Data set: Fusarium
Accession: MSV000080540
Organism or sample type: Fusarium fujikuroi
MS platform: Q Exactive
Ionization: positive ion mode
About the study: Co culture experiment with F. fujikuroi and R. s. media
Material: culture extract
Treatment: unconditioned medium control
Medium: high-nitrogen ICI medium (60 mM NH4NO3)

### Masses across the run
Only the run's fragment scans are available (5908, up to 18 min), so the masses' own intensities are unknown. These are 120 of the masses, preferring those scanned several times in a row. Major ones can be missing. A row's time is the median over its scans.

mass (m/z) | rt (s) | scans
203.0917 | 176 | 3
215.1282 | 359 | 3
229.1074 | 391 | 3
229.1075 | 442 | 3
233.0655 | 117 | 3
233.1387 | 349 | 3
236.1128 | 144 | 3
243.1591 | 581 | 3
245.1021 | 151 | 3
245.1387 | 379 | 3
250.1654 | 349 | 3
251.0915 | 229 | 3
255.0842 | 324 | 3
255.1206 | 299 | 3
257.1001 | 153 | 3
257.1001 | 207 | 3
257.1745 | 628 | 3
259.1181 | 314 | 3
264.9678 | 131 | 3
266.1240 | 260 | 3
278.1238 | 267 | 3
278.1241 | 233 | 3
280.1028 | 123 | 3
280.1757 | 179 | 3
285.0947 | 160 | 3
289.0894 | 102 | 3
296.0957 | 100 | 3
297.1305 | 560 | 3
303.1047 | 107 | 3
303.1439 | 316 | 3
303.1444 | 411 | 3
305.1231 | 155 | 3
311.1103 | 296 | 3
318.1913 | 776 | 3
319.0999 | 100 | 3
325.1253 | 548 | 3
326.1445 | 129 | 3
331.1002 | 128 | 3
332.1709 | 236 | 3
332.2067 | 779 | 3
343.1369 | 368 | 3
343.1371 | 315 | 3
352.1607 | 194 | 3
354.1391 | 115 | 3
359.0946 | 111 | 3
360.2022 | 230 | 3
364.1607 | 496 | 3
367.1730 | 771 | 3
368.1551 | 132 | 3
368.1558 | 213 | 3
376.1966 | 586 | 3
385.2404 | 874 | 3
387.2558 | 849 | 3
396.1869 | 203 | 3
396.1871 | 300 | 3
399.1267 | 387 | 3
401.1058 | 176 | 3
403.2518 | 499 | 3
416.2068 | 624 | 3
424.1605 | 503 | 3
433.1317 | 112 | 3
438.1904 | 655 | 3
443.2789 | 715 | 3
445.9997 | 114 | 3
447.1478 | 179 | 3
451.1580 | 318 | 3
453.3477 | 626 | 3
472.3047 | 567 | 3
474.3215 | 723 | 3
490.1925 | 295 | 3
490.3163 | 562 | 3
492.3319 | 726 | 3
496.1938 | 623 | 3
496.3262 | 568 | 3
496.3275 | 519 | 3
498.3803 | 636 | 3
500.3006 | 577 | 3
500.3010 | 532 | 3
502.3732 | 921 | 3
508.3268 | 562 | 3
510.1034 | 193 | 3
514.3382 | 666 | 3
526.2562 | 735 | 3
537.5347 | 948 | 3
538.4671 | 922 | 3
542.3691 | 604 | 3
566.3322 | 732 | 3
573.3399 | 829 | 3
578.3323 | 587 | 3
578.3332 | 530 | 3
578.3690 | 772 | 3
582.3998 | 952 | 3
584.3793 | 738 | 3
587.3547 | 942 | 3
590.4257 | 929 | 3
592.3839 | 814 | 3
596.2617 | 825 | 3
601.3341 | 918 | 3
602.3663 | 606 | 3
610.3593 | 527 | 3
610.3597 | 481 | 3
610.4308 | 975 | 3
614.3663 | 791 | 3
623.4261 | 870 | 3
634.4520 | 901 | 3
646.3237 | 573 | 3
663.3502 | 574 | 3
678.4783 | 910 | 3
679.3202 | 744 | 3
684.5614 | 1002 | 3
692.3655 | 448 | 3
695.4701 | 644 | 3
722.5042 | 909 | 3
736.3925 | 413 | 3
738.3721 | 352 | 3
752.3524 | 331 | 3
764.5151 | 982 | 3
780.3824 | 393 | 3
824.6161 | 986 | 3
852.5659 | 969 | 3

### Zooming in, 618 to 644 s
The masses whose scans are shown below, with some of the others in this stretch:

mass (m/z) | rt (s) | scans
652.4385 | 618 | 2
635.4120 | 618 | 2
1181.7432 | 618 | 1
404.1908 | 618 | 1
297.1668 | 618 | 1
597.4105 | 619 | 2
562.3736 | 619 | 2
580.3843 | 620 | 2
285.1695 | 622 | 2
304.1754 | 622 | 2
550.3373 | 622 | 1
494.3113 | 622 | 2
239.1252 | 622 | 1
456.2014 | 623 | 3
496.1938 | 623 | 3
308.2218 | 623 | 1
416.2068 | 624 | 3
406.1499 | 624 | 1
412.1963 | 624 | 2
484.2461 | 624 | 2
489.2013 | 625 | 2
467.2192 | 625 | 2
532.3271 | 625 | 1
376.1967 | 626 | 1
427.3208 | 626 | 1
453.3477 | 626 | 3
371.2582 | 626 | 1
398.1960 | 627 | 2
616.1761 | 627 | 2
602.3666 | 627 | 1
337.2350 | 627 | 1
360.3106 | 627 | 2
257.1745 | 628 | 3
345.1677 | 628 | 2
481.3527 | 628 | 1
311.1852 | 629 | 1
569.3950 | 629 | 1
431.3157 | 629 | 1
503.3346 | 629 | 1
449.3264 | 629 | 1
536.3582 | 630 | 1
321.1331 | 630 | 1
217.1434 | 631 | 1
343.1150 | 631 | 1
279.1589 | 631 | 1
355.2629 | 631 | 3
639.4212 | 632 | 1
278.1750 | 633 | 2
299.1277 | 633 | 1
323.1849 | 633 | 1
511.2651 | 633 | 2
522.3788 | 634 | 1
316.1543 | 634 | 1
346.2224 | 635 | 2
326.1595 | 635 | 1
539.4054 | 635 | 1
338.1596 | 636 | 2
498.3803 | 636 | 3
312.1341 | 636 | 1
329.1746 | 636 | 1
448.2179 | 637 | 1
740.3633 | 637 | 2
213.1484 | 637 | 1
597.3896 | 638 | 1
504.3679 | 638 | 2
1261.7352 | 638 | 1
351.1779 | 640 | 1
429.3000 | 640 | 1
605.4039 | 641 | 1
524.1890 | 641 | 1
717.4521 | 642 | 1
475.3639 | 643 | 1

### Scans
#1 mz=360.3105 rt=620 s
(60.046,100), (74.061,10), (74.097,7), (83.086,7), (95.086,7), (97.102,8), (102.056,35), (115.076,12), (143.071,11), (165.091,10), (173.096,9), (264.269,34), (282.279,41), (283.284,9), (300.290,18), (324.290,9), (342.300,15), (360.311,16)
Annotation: Tentative: Cer 20:0;O3 (C20H41NO4, [M+H]+).
Annotated peaks:
60.046: C2H6NO+
74.061: C3H8NO+
83.086: C6H11+
95.086: C7H11+
97.102: C7H13+
102.056: C4H8NO2+
264.269: C18H34N+
282.279: C18H36NO+ (C2H6O3 lost)
300.290: C18H38NO2+ (C2H4O2 lost)
324.290: C20H38NO2+ (2 H2O lost)
342.300: C20H40NO3+ (H2O lost)
360.311: C20H42NO4+ (precursor)

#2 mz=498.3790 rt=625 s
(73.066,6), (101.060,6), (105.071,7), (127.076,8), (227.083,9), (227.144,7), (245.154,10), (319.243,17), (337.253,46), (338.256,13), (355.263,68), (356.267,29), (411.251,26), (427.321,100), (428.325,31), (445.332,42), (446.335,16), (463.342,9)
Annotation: [M+NH4]+ of C28H48O6; probably CCC(O)COC(=O)CCC(C)C1CCC2C3C(O)CC4CC(O)CCC4(C)C3CC(O)C12C or a near isomer. Some main peaks are unassigned, so the spectrum may be mixed.

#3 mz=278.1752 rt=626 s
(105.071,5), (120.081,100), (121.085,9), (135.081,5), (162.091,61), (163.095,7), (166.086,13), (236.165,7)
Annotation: Likely formula C16H23NO3 ([M+H]+, ion C16H24NO3+). (p = 0.99).
Annotated peaks:
105.071: C8H9+ (C8H15NO3 lost)
120.081: C8H10N+ (C8H14O3 lost)
135.081: C9H11O+ (C7H13NO2 lost)
162.091: C10H12NO+ (C6H12O2 lost)
166.086: C9H12NO2+ (C7H12O lost)
236.165: C14H22NO2+ (C2H2O lost)

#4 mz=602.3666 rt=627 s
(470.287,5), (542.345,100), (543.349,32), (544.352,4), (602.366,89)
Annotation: Likely formula C32H53NO8 ([M+Na]+, ion C32H53NNaO8+). Another ion of the same compound would help confirm this. (p = 0.86).
Annotated peaks:
542.345: C30H49NNaO6+ (C2H4O2 lost)
602.366: C32H53NNaO8+ (precursor)

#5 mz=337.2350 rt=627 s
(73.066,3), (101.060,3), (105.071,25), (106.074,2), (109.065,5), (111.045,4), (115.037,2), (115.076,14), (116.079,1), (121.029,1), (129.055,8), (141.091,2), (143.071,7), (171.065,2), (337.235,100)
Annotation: Tentative composition C15H33N2O6+. Another ion of the same compound would help confirm this. (p = 0.65).
Annotated peaks:
73.066: C4H9O+
101.060: C5H9O2+
105.071: C8H9+
109.065: C7H9O+
111.045: C6H7O2+
115.076: C6H11O2+
121.029: C7H5O2+
129.055: C6H9O3+
141.091: C8H13O2+
171.065: C8H11O4+
337.235: C15H33N2O6+ (precursor)

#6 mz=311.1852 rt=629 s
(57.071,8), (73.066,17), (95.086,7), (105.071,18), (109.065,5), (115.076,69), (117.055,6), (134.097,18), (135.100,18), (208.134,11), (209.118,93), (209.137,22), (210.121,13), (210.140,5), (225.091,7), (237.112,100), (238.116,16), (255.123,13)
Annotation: Tentative composition C17H27O5+. (p = 0.74).
Annotated peaks:
57.071: C4H9+
73.066: C4H9O+
95.086: C7H11+
105.071: C8H9+
109.065: C7H9O+
115.076: C6H11O2+ (C11H16O3 lost)
117.055: C5H9O3+ (C12H18O2 lost)
209.118: C12H17O3+ (C5H10O2 lost)
237.112: C13H17O4+ (C4H10O lost)
255.123: C13H19O5+ (C4H8 lost)

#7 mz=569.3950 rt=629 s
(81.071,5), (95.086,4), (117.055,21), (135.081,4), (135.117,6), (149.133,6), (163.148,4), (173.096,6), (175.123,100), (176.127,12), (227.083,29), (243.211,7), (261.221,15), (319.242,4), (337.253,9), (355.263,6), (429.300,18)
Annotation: Tentative composition C34H53N2O5+. (p = 0.53).
Annotated peaks:
81.071: C6H9+
95.086: C7H11+
117.055: C5H9O3+
135.081: C9H11O+
135.117: C10H15+
149.133: C11H17+
163.148: C12H19+
173.096: C12H13O+
175.123: C11H15N2+
227.083: C13H11N2O2+
243.211: C18H27+
261.221: C18H29O+
319.242: C24H31+
337.253: C24H33O+
355.263: C24H35O2+
429.300: C27H41O4+ (C7H12N2O lost)

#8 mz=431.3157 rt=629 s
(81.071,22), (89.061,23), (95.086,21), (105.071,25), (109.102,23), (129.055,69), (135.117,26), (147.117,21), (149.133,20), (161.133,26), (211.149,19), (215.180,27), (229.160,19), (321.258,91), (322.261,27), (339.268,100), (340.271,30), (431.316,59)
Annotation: The ion is C27H43O4+. (p = 0.99).
Annotated peaks:
81.071: C6H9+
95.086: C7H11+
105.071: C8H9+
109.102: C8H13+
129.055: C6H9O3+
135.117: C10H15+
147.117: C11H15+
149.133: C11H17+
161.133: C12H17+
211.149: C16H19+
215.180: C16H23+
229.160: C16H21O+
321.258: C24H33+
339.268: C24H35O+ (C3H8O3 lost)
431.316: C27H43O4+ (precursor)

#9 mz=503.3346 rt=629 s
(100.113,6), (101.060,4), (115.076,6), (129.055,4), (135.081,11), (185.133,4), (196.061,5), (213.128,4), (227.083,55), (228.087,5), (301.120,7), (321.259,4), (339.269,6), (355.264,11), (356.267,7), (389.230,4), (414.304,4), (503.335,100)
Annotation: [M+Na]+ of C28H48O6; probably CCC(O)COC(=O)CCC(C)C1CCC2C3C(O)CC4CC(O)CCC4(C)C3CC(O)C12C or a near isomer. Another ion of the same compound would help confirm this. (p = 0.75).
Annotated peaks:
101.060: C5H9O2+
115.076: C6H11O2+
129.055: C6H9O3+
135.081: C9H11O+
185.133: C14H17+
213.128: C15H17O+
339.269: C22H36NaO+ (C6H12O5 lost)
355.264: C22H36NaO2+ (C6H12O4 lost)
389.230: C21H34NaO5+ (C7H14O lost)
503.335: C28H48NaO6+ (precursor)

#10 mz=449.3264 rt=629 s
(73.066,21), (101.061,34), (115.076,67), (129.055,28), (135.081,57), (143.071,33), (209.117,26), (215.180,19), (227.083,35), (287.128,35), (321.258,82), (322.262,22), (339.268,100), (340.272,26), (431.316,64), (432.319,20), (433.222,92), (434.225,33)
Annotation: Tentative composition C27H45O5+. (p = 0.79).
Annotated peaks:
73.066: C4H9O+
101.061: C5H9O2+
115.076: C6H11O2+
129.055: C6H9O3+
135.081: C9H11O+
209.117: C12H17O3+
215.180: C16H23+
321.258: C24H33+
339.268: C24H35O+
431.316: C27H43O4+ (H2O lost)

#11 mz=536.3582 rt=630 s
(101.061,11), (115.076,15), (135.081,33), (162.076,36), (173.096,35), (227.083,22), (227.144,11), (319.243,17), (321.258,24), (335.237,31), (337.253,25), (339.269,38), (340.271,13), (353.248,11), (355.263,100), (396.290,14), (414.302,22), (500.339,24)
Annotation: Tentative composition C30H50NO7+. (p = 0.57).
Annotated peaks:
101.061: C5H9O2+
115.076: C6H11O2+
135.081: C9H11O+
162.076: C6H12NO4+
173.096: C12H13O+
227.144: C16H19O+
339.269: C24H35O+ (C6H15NO6 lost)
355.263: C24H35O2+ (C6H15NO5 lost)
396.290: C23H40O5+•
414.302: C26H40NO3+ (C4H10O4 lost)
500.339: C30H46NO5+ (2 H2O lost)

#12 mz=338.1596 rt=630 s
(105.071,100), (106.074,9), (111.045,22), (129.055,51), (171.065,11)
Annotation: The ion is C17H24NO6+. (p = 0.95).
Annotated peaks:
105.071: C8H9+
111.045: C6H7O2+
129.055: C6H9O3+
171.065: C8H11O4+ (C9H13NO2 lost)

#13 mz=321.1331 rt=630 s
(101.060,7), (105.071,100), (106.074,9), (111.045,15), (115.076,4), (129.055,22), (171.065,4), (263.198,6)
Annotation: Likely formula C17H20O6 ([M+H]+, ion C17H21O6+). (p = 0.77).
Annotated peaks:
101.060: C5H9O2+
105.071: C8H9+
111.045: C6H7O2+
115.076: C6H11O2+
129.055: C6H9O3+ (C11H12O3 lost)
171.065: C8H11O4+ (C9H10O2 lost)

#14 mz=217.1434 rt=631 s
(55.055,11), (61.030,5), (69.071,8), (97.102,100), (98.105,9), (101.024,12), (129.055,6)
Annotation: Likely formula C11H20O4 ([M+H]+, ion C11H21O4+). (p = 0.81).
Annotated peaks:
55.055: C4H7+ (C7H14O4 lost)
61.030: C2H5O2+ (C9H16O2 lost)
69.071: C5H9+ (C6H12O4 lost)
97.102: C7H13+ (C4H8O4 lost)
101.024: C4H5O3+ (C7H16O lost)
129.055: C6H9O3+ (C5H12O lost)

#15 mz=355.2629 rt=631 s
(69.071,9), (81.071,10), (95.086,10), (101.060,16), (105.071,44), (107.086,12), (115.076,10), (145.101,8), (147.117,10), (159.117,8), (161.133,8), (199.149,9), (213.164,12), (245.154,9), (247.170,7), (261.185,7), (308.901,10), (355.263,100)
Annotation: The ion is C24H35O2+. (p = 1.00). Class: Steroids and steroid derivatives.
Annotated peaks:
69.071: C5H9+
81.071: C6H9+
95.086: C7H11+
101.060: C5H9O2+
105.071: C8H9+
107.086: C8H11+
115.076: C6H11O2+
145.101: C11H13+
147.117: C11H15+
159.117: C12H15+ (C12H20O2 lost)
161.133: C12H17+ (C12H18O2 lost)
199.149: C15H19+ (C9H16O2 lost)
213.164: C16H21+ (C8H14O2 lost)
245.154: C16H21O2+ (C8H14 lost)
247.170: C16H23O2+ (C8H12 lost)
261.185: C17H25O2+ (C7H10 lost)
355.263: C24H35O2+ (precursor)

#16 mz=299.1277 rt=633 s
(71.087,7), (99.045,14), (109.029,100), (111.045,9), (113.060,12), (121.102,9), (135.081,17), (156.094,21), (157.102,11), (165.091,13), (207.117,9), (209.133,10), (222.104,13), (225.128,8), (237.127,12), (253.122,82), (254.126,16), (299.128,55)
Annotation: The ion is C18H19O4+. (p = 1.00).
Annotated peaks:
71.087: C5H11+
99.045: C5H7O2+
109.029: C6H5O2+ (C12H14O2 lost)
111.045: C6H7O2+ (C12H12O2 lost)
113.060: C6H9O2+ (C12H10O2 lost)
121.102: C9H13+ (C9H6O4 lost)
135.081: C9H11O+ (C9H8O3 lost)
156.094: C12H12+•
157.102: C12H13+ (C6H6O4 lost)
165.091: C10H13O2+ (C8H6O2 lost)
207.117: C16H15+ (C2H4O4 lost)
209.133: C16H17+ (C2H2O4 lost)
222.104: C16H14O+•
225.128: C16H17O+ (C2H2O3 lost)
237.127: C17H17O+ (CH2O3 lost)
253.122: C17H17O2+ (CH2O2 lost)
299.128: C18H19O4+ (precursor)

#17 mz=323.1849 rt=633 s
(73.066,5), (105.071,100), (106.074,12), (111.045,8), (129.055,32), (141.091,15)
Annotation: Likely formula C18H26O5 ([M+H]+, ion C18H27O5+). (p = 0.98).
Annotated peaks:
73.066: C4H9O+
105.071: C8H9+
111.045: C6H7O2+
129.055: C6H9O3+ (C12H18O2 lost)
141.091: C8H13O2+ (C10H14O3 lost)

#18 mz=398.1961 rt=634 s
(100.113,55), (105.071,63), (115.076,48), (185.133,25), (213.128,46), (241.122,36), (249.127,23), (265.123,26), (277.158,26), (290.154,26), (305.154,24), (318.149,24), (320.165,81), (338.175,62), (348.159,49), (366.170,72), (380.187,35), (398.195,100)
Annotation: The ion is C23H28NO5+. (p = 0.99).
Annotated peaks:
100.113: C6H14N+
105.071: C8H9+
115.076: C6H11O2+
185.133: C14H17+
213.128: C15H17O+ (C8H11NO4 lost)
241.122: C16H17O2+ (C7H11NO3 lost)
249.127: C18H17O+ (C5H11NO4 lost)
265.123: C18H17O2+ (C5H11NO3 lost)
290.154: C20H20NO+ (C3H8O4 lost)
305.154: C21H21O2+ (C2H7NO3 lost)
318.149: C21H20NO2+
320.165: C21H22NO2+ (C2H6O3 lost)
338.175: C21H24NO3+ (C2H4O2 lost)
348.159: C22H22NO3+
366.170: C22H24NO4+ (CH4O lost)
380.187: C23H26NO4+ (H2O lost)
398.195: C23H28NO5+ (precursor)

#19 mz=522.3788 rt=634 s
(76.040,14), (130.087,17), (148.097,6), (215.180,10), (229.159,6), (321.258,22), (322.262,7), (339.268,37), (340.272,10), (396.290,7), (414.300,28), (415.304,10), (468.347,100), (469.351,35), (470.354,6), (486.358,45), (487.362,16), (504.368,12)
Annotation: Likely formula C30H51NO6 ([M+H]+, ion C30H52NO6+). (p = 0.99).
Annotated peaks:
76.040: C2H6NO2+
130.087: C6H12NO2+
148.097: C6H14NO3+
215.180: C16H23+
229.159: C16H21O+
468.347: C30H46NO3+ (3 H2O lost)
486.358: C30H48NO4+ (2 H2O lost)
504.368: C30H50NO5+ (H2O lost)

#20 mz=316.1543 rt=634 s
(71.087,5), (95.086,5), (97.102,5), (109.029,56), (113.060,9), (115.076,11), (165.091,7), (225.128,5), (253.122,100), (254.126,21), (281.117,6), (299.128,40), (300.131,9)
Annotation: Likely formula C18H18O4 ([M+NH4]+, ion C18H22NO4+). (p = 0.99).
Annotated peaks:
71.087: C5H11+
95.086: C7H11+
97.102: C7H13+
109.029: C6H5O2+
113.060: C6H9O2+
115.076: C6H11O2+
165.091: C10H13O2+ (C8H9NO2 lost)
225.128: C16H17O+ (C2H5NO3 lost)
253.122: C17H17O2+ (CH5NO2 lost)
281.117: C18H17O3+ (H2O + NH3 lost)
299.128: C18H19O4+ (NH3 lost)

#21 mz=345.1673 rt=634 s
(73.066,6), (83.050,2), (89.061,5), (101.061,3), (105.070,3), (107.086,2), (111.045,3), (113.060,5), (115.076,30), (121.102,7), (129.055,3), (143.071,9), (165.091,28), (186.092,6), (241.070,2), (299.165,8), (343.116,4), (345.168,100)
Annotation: Likely formula C18H26O5 ([M+Na]+, ion C18H26NaO5+). (p = 0.78).
Annotated peaks:
73.066: C4H9O+
83.050: C5H7O+
101.061: C5H9O2+
105.070: C8H9+
107.086: C8H11+
111.045: C6H7O2+
113.060: C6H9O2+
115.076: C6H11O2+
121.102: C9H13+
129.055: C6H9O3+
165.091: C10H13O2+ (C8H13NaO3 lost)
299.165: C17H24NaO3+ (CH2O2 lost)
345.168: C18H26NaO5+ (precursor)

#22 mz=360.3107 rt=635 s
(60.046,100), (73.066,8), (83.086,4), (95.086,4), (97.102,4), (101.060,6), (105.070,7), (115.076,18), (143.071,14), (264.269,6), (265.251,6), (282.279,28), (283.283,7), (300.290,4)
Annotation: The ion is C20H42NO4+. (p = 1.00).
Annotated peaks:
60.046: C2H6NO+
73.066: C4H9O+
83.086: C6H11+
95.086: C7H11+
97.102: C7H13+
101.060: C5H9O2+
105.070: C8H9+
115.076: C6H11O2+
264.269: C18H34N+
282.279: C18H36NO+ (C2H6O3 lost)
300.290: C18H38NO2+ (C2H4O2 lost)

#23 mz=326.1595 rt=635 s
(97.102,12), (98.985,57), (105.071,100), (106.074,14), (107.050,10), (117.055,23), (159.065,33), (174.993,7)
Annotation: Likely formula C16H20O6 ([M+NH4]+, ion C16H24NO6+). (p = 0.95).
Annotated peaks:
97.102: C7H13+
105.071: C8H9+
107.050: C7H7O+
117.055: C5H9O3+
159.065: C7H11O4+ (C9H13NO2 lost)

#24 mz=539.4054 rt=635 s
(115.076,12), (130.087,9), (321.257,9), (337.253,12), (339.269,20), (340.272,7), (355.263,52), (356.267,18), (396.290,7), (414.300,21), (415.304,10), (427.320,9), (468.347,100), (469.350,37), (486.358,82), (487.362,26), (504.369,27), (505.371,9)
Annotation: Appears at about the same time as scan 19, and the two masses fit one molecule, C30H51NO6, as [M+H]+ there and [M+NH4]+ here. The ion is then C30H55N2O6+.
Annotated peaks:
115.076: C6H11O2+
130.087: C6H12NO2+
468.347: C30H46NO3+
486.358: C30H48NO4+ (2 H2O + NH3 lost)
504.369: C30H50NO5+ (H2O + NH3 lost)

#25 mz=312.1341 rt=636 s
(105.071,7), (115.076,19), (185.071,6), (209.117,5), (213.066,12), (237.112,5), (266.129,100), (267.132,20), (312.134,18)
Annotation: Likely formula C17H17N3O3 ([M+H]+, ion C17H18N3O3+). (p = 0.94).
Annotated peaks:
105.071: C8H9+
115.076: C6H11O2+ (C11H7N3O lost)
185.071: C11H9N2O+ (C6H9NO2 lost)
213.066: C12H9N2O2+ (C5H9NO lost)
266.129: C16H16N3O+ (CH2O2 lost)
312.134: C17H18N3O3+ (precursor)
Chance of each structure for C17H17N3O3 [M+H]+:
31% CC(C)C(NC(=O)c1cc2c(cn1)[nH]c1ccccc12)C(=O)O
9% CC(C)C(NC(=O)c1nccc2c1[nH]c1ccccc12)C(=O)O (in silico)
60% other

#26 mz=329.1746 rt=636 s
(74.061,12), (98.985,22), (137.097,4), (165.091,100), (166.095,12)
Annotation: The ion is C20H25O4+. (p = 0.97).
Annotated peaks:
137.097: C9H13O+ (C11H12O3 lost)
165.091: C10H13O2+ (C10H12O2 lost)

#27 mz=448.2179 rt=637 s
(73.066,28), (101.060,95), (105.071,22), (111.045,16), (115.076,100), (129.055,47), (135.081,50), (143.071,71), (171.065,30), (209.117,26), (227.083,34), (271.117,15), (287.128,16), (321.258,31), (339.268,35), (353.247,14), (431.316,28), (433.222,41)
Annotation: Likely formula C20H30O10 ([M+NH4]+, ion C20H34NO10+). (p = 0.88).
Annotated peaks:
73.066: C4H9O+
101.060: C5H9O2+
105.071: C8H9+
111.045: C6H7O2+
115.076: C6H11O2+
129.055: C6H9O3+
135.081: C9H11O+
171.065: C8H11O4+
209.117: C12H17O3+
271.117: C13H19O6+ (C7H15NO4 lost)
287.128: C17H19O4+

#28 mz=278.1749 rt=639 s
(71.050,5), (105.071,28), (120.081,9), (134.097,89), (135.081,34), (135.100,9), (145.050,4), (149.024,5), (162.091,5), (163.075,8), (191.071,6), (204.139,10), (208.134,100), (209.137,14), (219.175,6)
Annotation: Likely formula C16H23NO3 ([M+H]+, ion C16H24NO3+). (p = 0.98). Class: Carboxylic acids and derivatives.
Annotated peaks:
71.050: C4H7O+
105.071: C8H9+ (C8H15NO3 lost)
120.081: C8H10N+ (C8H14O3 lost)
134.097: C9H12N+ (C7H12O3 lost)
135.081: C9H11O+ (C7H13NO2 lost)
149.024: C8H5O3+ (C8H19N lost)
162.091: C10H12NO+ (C6H12O2 lost)
163.075: C10H11O2+ (C6H13NO lost)
191.071: C11H11O3+ (C5H13N lost)
204.139: C13H18NO+ (C3H6O2 lost)
208.134: C12H18NO2+ (C4H6O lost)
219.175: C15H23O+ (CHNO2 lost)

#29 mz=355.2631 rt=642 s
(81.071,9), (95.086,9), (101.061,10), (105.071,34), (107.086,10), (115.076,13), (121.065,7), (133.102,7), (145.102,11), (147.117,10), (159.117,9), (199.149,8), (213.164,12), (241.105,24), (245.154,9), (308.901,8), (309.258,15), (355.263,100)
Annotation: The ion is C24H35O2+. May be an in-source fragment. (p = 1.00).
Annotated peaks:
81.071: C6H9+
95.086: C7H11+
101.061: C5H9O2+
105.071: C8H9+
107.086: C8H11+
115.076: C6H11O2+
121.065: C8H9O+
133.102: C10H13+
145.102: C11H13+
147.117: C11H15+
159.117: C12H15+ (C12H20O2 lost)
199.149: C15H19+ (C9H16O2 lost)
213.164: C16H21+ (C8H14O2 lost)
245.154: C16H21O2+ (C8H14 lost)
309.258: C23H33+ (CH2O2 lost)
355.263: C24H35O2+ (precursor)

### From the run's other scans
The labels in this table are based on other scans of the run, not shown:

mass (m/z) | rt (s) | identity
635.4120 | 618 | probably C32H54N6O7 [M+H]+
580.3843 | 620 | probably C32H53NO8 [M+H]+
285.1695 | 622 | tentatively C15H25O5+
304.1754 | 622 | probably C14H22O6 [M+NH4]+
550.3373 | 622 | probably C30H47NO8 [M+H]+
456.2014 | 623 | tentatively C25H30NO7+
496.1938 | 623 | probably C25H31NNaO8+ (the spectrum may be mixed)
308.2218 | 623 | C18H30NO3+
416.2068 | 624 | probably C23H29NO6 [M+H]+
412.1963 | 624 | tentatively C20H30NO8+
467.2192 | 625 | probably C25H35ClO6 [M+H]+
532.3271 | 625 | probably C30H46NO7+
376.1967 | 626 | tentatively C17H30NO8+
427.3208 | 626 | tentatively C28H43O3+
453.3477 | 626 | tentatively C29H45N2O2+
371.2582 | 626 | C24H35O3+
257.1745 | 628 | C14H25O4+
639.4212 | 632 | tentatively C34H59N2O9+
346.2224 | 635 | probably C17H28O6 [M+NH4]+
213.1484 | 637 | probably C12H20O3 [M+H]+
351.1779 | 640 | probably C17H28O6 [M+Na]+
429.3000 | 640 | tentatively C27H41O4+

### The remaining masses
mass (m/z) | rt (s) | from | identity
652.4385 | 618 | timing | probably [M+NH4]+ of the molecule that gives 635.4120 (C32H54N6O7)
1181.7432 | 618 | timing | probably [2M+Na]+ of the molecule that gives 580.3843 (C32H53NO8)
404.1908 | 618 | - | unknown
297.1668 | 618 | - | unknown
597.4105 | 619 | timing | probably [M+NH4]+ of the molecule that gives 580.3843 (C32H53NO8)
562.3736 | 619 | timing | probably [M+H-H2O]+ of the molecule that gives 580.3843 (C32H53NO8)
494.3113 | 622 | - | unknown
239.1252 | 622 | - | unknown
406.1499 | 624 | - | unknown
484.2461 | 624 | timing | probably [M+NH4]+ of the molecule that gives 467.2192 (C25H35ClO6)
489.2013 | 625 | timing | probably [M+Na]+ of the molecule that gives 467.2192 (C25H35ClO6)
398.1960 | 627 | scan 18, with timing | probably [M+H-H2O]+ of the molecule that gives 416.2068 (C23H29NO6)
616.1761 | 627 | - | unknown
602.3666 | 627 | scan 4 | probably C32H53NO8 [M+Na]+
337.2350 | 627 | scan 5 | tentatively C15H33N2O6+
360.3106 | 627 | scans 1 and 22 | tentatively Cer 20:0;O3 or an isomer, C20H41NO4 [M+H]+
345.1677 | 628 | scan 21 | probably C18H26O5 [M+Na]+
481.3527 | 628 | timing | probably [M+H]+ of the molecule that gives 503.3346 (C28H48O6)
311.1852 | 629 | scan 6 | tentatively C17H27O5+
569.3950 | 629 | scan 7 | tentatively C34H53N2O5+
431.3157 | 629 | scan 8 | C27H43O4+
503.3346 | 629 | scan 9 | likely CCC(O)COC(=O)CCC(C)C1CCC2C3C(O)CC4CC(O)CCC4(C)C3CC(O)C12C or an isomer, C28H48O6 [M+Na]+
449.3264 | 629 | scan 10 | tentatively C27H45O5+
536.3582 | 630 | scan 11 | tentatively C30H50NO7+
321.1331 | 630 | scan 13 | probably C17H20O6 [M+H]+
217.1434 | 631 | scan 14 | probably C11H20O4 [M+H]+
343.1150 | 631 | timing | probably [M+Na]+ of the molecule that gives 321.1331 (C17H20O6)
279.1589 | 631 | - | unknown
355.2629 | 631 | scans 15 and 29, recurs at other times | C24H35O2+ (perhaps background, or a peak's tail)
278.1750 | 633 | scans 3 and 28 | probably C16H23NO3 [M+H]+
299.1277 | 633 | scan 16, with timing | probably [M+H]+ of the molecule that gives 316.1543 (C18H18O4)
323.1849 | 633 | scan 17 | probably C18H26O5 [M+H]+
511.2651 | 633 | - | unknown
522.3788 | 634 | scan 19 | probably C30H51NO6 [M+H]+
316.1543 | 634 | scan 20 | probably C18H18O4 [M+NH4]+
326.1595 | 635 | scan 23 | probably C16H20O6 [M+NH4]+
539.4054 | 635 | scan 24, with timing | probably [M+NH4]+ of the molecule that gives 522.3788 (C30H51NO6)
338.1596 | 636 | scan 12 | C17H24NO6+
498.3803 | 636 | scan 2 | likely CCC(O)COC(=O)CCC(C)C1CCC2C3C(O)CC4CC(O)CCC4(C)C3CC(O)C12C or an isomer, C28H48O6 [M+NH4]+ (the spectrum may be mixed)
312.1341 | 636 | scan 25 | probably C17H17N3O3 [M+H]+
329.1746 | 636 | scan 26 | C20H25O4+
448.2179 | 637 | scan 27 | probably C20H30O10 [M+NH4]+
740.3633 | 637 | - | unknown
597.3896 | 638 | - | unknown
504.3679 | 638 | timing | probably [M+H-H2O]+ of the molecule that gives 522.3788 (C30H51NO6)
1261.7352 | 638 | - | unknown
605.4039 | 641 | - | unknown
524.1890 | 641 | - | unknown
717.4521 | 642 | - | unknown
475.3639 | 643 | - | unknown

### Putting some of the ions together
- At 618 s, 2 masses probably come from one molecule, C32H54N6O7: 635.4120 [M+H]+ and 652.4385 [M+NH4]+.
- At 620 s, 4 masses probably come from one molecule, C32H53NO8: 580.3843 [M+H]+, 597.4105 [M+NH4]+, 562.3736 [M+H-H2O]+ and 1181.7432 [2M+Na]+.
- At 624 s, 2 masses probably come from one molecule, C23H29NO6: 416.2068 [M+H]+ and 398.1960 [M+H-H2O]+.
- At 625 s, 3 masses probably come from one molecule, C25H35ClO6: 467.2192 [M+H]+, 489.2013 [M+Na]+ and 484.2461 [M+NH4]+.
- At 629 s, 2 masses probably come from one molecule, likely CCC(O)COC(=O)CCC(C)C1CCC2C3C(O)CC4CC(O)CCC4(C)C3CC(O)C12C or an isomer (C28H48O6): 503.3346 [M+Na]+ and 481.3527 [M+H]+.
- At 630 s, 2 masses probably come from one molecule, C17H20O6: 321.1331 [M+H]+ and 343.1150 [M+Na]+.
- At 634 s, 3 masses probably come from one molecule, C30H51NO6: 522.3788 [M+H]+, 539.4054 [M+NH4]+ and 504.3679 [M+H-H2O]+.
- At 634 s, 2 masses probably come from one molecule, C18H18O4: 316.1543 [M+NH4]+ and 299.1277 [M+H]+.